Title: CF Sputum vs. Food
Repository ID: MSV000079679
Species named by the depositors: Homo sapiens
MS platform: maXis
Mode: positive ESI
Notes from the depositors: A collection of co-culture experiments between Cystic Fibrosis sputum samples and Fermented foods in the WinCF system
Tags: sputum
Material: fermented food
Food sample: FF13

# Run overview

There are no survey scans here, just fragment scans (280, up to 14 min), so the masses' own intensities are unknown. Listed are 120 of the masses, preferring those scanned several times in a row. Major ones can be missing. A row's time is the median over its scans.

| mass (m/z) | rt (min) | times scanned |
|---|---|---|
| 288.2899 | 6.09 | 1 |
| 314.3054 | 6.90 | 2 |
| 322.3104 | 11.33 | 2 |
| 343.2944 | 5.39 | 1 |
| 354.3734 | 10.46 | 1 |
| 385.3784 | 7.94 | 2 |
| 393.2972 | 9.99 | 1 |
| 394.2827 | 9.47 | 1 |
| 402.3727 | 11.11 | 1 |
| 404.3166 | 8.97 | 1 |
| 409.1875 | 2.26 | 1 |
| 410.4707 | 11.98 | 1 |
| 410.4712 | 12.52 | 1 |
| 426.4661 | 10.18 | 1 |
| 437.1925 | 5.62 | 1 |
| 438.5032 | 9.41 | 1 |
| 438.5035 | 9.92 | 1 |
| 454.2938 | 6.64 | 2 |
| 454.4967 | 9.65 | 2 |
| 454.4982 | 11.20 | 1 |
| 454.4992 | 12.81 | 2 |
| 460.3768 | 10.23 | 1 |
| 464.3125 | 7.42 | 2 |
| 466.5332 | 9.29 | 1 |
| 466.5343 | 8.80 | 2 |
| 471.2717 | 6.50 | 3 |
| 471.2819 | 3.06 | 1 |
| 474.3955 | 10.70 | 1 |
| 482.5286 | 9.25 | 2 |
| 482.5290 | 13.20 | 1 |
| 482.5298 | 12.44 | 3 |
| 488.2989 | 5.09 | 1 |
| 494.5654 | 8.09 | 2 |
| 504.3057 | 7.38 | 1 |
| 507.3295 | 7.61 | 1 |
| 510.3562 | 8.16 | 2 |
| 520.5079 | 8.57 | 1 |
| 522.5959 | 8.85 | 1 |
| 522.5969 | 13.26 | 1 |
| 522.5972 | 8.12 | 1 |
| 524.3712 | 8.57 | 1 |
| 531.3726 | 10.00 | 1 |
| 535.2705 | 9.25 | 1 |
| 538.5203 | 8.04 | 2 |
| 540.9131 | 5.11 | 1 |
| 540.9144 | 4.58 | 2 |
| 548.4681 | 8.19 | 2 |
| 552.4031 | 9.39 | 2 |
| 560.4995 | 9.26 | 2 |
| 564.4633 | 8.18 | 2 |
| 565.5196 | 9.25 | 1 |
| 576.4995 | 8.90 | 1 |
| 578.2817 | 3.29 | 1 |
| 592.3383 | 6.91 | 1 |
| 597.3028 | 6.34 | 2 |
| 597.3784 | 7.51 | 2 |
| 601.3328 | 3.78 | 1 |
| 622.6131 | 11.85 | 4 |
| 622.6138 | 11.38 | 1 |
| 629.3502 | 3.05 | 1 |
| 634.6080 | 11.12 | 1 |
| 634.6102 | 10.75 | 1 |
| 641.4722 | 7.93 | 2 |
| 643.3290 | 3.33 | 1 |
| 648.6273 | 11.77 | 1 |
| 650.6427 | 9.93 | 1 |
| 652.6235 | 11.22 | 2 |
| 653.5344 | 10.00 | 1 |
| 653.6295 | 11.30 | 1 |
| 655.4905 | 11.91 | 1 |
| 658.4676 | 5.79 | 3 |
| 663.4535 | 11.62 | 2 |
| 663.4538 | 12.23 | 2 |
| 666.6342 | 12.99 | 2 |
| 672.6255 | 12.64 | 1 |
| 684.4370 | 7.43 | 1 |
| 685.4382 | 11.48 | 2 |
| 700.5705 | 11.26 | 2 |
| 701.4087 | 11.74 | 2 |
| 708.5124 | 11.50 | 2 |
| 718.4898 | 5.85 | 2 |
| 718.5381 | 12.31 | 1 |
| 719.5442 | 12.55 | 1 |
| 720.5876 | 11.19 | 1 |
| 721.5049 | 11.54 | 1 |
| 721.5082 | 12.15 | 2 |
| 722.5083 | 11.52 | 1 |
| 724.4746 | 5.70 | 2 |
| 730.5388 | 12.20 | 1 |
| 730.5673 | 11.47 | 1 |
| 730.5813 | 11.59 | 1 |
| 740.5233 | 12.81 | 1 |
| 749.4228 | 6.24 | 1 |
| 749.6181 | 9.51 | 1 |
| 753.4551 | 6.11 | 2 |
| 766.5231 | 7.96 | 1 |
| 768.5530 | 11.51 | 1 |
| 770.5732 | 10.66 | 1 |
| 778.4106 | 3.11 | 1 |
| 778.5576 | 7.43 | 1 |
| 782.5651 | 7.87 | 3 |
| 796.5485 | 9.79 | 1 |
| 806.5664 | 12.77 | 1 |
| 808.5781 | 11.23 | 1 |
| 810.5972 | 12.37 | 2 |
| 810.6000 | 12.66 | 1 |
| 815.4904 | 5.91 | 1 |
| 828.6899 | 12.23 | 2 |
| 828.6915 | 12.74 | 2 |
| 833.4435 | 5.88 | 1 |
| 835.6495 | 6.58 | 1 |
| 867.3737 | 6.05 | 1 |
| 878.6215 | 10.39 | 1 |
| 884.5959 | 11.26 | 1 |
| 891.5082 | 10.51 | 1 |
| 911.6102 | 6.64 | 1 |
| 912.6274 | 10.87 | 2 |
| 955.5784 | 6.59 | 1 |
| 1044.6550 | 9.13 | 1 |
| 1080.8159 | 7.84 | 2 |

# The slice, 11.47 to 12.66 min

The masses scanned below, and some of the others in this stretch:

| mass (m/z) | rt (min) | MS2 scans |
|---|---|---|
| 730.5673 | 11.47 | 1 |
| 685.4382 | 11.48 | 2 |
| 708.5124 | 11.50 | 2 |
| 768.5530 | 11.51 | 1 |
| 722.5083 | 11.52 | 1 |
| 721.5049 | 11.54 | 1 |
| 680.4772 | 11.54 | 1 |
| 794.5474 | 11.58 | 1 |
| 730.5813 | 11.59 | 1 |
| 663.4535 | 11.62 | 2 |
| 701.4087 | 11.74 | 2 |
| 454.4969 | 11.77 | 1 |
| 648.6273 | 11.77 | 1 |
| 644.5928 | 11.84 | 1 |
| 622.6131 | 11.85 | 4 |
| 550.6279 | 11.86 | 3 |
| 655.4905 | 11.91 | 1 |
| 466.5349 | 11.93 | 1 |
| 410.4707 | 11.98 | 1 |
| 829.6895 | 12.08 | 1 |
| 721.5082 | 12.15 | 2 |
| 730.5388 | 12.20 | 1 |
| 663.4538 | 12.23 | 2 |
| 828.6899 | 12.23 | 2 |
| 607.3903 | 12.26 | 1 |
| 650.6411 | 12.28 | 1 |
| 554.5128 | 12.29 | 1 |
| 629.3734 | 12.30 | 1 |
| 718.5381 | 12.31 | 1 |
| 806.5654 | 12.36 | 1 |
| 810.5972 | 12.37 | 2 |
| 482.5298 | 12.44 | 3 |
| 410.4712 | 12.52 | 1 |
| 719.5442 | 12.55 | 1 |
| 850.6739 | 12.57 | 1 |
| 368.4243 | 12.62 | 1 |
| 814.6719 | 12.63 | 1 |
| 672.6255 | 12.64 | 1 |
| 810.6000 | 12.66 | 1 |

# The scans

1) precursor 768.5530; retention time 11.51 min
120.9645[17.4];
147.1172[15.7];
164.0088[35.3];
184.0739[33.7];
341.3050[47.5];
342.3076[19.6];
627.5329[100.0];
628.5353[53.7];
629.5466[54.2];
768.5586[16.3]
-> The ion is C43H79NO8P+. Estimated probability 0.99. Class: Glycerophospholipids.
Annotated peaks: 147.1172: C11H15+ | 341.3050: C21H41O3+ | 627.5329: C41H71O4+ | 768.5586: C43H79NO8P+ precursor

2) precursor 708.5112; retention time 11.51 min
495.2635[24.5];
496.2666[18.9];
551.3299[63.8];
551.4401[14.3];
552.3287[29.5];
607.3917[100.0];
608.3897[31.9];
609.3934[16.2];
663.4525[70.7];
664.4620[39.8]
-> Losses from the precursor: C2H7N to 663.4525. Formula: undetermined. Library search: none.

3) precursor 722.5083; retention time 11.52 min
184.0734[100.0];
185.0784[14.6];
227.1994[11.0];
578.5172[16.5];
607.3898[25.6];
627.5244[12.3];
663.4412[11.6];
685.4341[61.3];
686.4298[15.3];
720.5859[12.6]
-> Formula: undetermined. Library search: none.

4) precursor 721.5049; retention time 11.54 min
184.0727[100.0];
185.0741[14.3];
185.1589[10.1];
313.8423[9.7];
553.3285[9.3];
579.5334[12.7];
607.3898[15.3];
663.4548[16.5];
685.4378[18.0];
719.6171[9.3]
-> Formula: undetermined. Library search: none.

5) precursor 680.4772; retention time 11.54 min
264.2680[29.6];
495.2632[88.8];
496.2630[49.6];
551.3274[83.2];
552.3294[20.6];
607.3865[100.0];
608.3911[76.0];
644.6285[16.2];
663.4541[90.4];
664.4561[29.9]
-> Ion formula probably C42H67NO4P+. A better scan would help confirm this.

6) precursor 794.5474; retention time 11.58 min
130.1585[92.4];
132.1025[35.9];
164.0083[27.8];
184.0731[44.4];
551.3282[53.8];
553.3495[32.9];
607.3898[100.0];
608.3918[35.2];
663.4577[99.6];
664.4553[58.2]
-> By mass alone: 132.1025 C6H14NO2+, 130.1585 C8H20N+. Formula: undetermined. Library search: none.

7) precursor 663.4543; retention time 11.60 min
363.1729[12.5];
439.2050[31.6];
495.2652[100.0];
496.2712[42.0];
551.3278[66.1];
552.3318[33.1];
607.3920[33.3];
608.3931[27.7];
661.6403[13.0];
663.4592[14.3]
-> [M+H]+ of C42H63O4P, probably Tris(2,4-di-tert-butylphenyl)phosphate, CC(C)(C)c1ccc(OP(=O)(Oc2ccc(C(C)(C)C)cc2C(C)(C)C)Oc2ccc(C(C)(C)C)cc2C(C)(C)C)c(C(C)(C)C)c1. Estimated probability 0.79. Class: Organic phosphoric acids and derivatives.
Annotated peaks: 363.1729: C20H28O4P+ | 439.2050: C26H32O4P+ | 495.2652: C30H40O4P+ | 551.3278: C34H48O4P+ | 607.3920: C38H56O4P+ loss of C4H8 | 663.4592: C42H64O4P+ precursor
Ranked candidates for C42H63O4P [M+H]+: Tris(2,4-di-tert-butylphenyl)phosphate, CC(C)(C)c1ccc(OP(=O)(Oc2ccc(C(C)(C)C)cc2C(C)(C)C)Oc2ccc(C(C)(C)C)cc2C(C)(C)C)c(C(C)(C)C)c1, p=79% | other, p=21%

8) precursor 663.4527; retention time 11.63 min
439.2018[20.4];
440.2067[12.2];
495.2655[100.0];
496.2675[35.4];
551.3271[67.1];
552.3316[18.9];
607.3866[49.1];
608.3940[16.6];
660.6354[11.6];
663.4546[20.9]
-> [M+H]+ of C42H63O4P; a weak lead is Tris(2,4-di-tert-butylphenyl)phosphate, CC(C)(C)c1ccc(OP(=O)(Oc2ccc(C(C)(C)C)cc2C(C)(C)C)Oc2ccc(C(C)(C)C)cc2C(C)(C)C)c(C(C)(C)C)c1 or something close to it. A better scan would help confirm this. Estimated probability 0.69.
Annotated peaks: 439.2018: C26H32O4P+ | 495.2655: C30H40O4P+ | 551.3271: C34H48O4P+ | 663.4546: C42H64O4P+ precursor
Ranked candidates for C42H63O4P [M+H]+: Tris(2,4-di-tert-butylphenyl)phosphate, CC(C)(C)c1ccc(OP(=O)(Oc2ccc(C(C)(C)C)cc2C(C)(C)C)Oc2ccc(C(C)(C)C)cc2C(C)(C)C)c(C(C)(C)C)c1, p=46% | tris(2,6-ditert-butylphenyl) phosphate, CC(C)(C)c1cccc(C(C)(C)C)c1OP(=O)(Oc1c(C(C)(C)C)cccc1C(C)(C)C)Oc1c(C(C)(C)C)cccc1C(C)(C)C, p=4% | other, p=50%

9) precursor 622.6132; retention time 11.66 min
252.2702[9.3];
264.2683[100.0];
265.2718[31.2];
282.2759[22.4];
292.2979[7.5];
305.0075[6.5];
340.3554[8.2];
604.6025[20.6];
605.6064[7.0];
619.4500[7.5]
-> Likely the lipid Cer 40:1;O2 (C40H79NO3, [M+H]+). Estimated probability 0.75.
Annotated peaks: 252.2702: C17H34N+ | 264.2683: C18H34N+ | 604.6025: C40H78NO2+ loss of H2O

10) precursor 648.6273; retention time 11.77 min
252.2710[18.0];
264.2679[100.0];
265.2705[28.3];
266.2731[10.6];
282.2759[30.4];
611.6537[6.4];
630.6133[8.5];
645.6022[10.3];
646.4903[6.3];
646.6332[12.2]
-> Ion C42H82NO3+, likely [M+H]+ of C42H81NO3; structure open.

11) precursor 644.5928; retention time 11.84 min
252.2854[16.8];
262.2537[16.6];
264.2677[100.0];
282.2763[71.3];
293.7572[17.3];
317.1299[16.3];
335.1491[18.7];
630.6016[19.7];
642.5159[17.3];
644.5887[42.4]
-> Elutes with scan 9, and together they fit one molecule, C40H79NO3, as [M+H]+ there and [M+Na]+ here. So this ion is probably C40H79NNaO3+.

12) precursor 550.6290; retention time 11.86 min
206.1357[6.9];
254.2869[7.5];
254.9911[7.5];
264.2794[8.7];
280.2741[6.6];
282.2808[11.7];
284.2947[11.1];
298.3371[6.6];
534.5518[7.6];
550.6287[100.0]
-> Ion formula probably C38H80N+.

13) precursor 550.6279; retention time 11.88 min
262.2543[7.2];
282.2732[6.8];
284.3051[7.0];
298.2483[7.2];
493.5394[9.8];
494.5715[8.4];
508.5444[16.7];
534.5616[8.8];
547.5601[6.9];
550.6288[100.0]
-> Ion formula probably C38H80N+.

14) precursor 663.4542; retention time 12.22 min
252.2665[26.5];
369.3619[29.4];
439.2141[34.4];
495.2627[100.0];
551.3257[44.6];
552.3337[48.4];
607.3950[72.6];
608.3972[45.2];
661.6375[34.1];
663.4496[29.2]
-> The ion is C42H64O4P+. A better scan would help confirm this.

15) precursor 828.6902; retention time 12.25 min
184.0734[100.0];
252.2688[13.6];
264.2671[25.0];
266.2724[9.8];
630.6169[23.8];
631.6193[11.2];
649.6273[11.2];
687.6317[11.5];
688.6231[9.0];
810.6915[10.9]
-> Formula: undetermined. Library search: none.

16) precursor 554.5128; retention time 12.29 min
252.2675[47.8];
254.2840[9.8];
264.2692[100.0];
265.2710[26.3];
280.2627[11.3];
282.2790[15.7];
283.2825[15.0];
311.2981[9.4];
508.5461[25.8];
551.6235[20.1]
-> Likely the lipid Cer 34:1;O3 (C34H67NO4, [M+H]+).

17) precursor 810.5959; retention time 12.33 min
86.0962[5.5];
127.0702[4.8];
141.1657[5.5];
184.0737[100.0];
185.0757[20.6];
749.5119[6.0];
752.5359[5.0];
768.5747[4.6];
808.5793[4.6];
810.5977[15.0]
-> Lipid: PC 38:4 (C46H84NO8P, [M+H]+).
Annotated peaks: 86.0962: C5H12N+ | 810.5977: C46H85NO8P+ precursor

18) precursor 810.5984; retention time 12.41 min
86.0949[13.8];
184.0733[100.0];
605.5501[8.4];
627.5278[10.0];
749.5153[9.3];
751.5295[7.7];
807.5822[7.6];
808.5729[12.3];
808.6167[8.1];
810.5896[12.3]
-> Likely the lipid PC 38:4 (C46H84NO8P, [M+H]+). Estimated probability 0.81.
Annotated peaks: 605.5501: C39H73O4+ | 751.5295: C43H76O8P+ loss of C3H9N

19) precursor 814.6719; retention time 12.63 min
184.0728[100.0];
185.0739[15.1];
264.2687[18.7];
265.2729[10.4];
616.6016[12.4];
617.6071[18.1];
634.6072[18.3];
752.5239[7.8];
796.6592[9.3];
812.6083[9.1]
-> Precursor ion composition C47H93NO7P+; no structure assigned.
Annotated peaks: 264.2687: C18H34N+ | 616.6016: C41H78NO2+ | 796.6592: C47H91NO6P+ loss of H2O

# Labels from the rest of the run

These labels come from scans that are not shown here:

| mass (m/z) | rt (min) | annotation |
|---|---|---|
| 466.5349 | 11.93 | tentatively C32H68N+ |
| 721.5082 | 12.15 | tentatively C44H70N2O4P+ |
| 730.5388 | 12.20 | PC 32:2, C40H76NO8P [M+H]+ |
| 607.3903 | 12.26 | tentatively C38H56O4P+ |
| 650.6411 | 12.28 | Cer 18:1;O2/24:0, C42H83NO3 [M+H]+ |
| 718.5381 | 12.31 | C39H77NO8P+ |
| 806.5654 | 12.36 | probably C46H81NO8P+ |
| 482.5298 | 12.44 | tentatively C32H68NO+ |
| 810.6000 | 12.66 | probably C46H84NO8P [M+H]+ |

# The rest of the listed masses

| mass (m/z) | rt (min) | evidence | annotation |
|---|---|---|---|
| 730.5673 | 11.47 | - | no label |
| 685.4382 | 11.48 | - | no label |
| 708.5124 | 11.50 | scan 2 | no label |
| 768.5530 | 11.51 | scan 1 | C43H79NO8P+ |
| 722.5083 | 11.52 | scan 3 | no label |
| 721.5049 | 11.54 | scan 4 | no label |
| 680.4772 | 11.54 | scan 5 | tentatively C42H67NO4P+ |
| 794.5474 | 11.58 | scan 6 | no label |
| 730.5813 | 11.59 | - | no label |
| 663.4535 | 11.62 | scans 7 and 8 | likely Tris(2,4-di-tert-butylphenyl)phosphate, C42H63O4P [M+H]+, usually a lab contaminant |
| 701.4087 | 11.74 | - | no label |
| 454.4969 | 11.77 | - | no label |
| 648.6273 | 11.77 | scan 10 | probably C42H81NO3 [M+H]+ |
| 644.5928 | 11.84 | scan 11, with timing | probably [M+Na]+ of the molecule that gives 622.6131 (likely Cer 40:1;O2) |
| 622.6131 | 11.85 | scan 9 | likely Cer 40:1;O2, C40H79NO3 [M+H]+ |
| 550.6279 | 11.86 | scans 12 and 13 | tentatively C38H80N+ |
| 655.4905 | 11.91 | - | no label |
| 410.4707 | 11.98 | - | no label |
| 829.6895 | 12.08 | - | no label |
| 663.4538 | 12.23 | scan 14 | probably C42H64O4P+ |
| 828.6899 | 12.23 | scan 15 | no label |
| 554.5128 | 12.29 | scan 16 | likely Cer 34:1;O3, C34H67NO4 [M+H]+ |
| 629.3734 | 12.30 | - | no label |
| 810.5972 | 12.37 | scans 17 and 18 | PC 38:4, C46H84NO8P [M+H]+ |
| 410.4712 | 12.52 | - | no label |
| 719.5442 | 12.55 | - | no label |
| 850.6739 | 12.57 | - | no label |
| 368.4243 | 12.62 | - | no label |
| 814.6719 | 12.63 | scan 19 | C47H93NO7P+ |
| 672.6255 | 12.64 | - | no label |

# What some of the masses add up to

- At 11.85 min, 2 masses probably come from one molecule, likely Cer 40:1;O2 (C40H79NO3): 622.6131 [M+H]+ and 644.5928 [M+Na]+.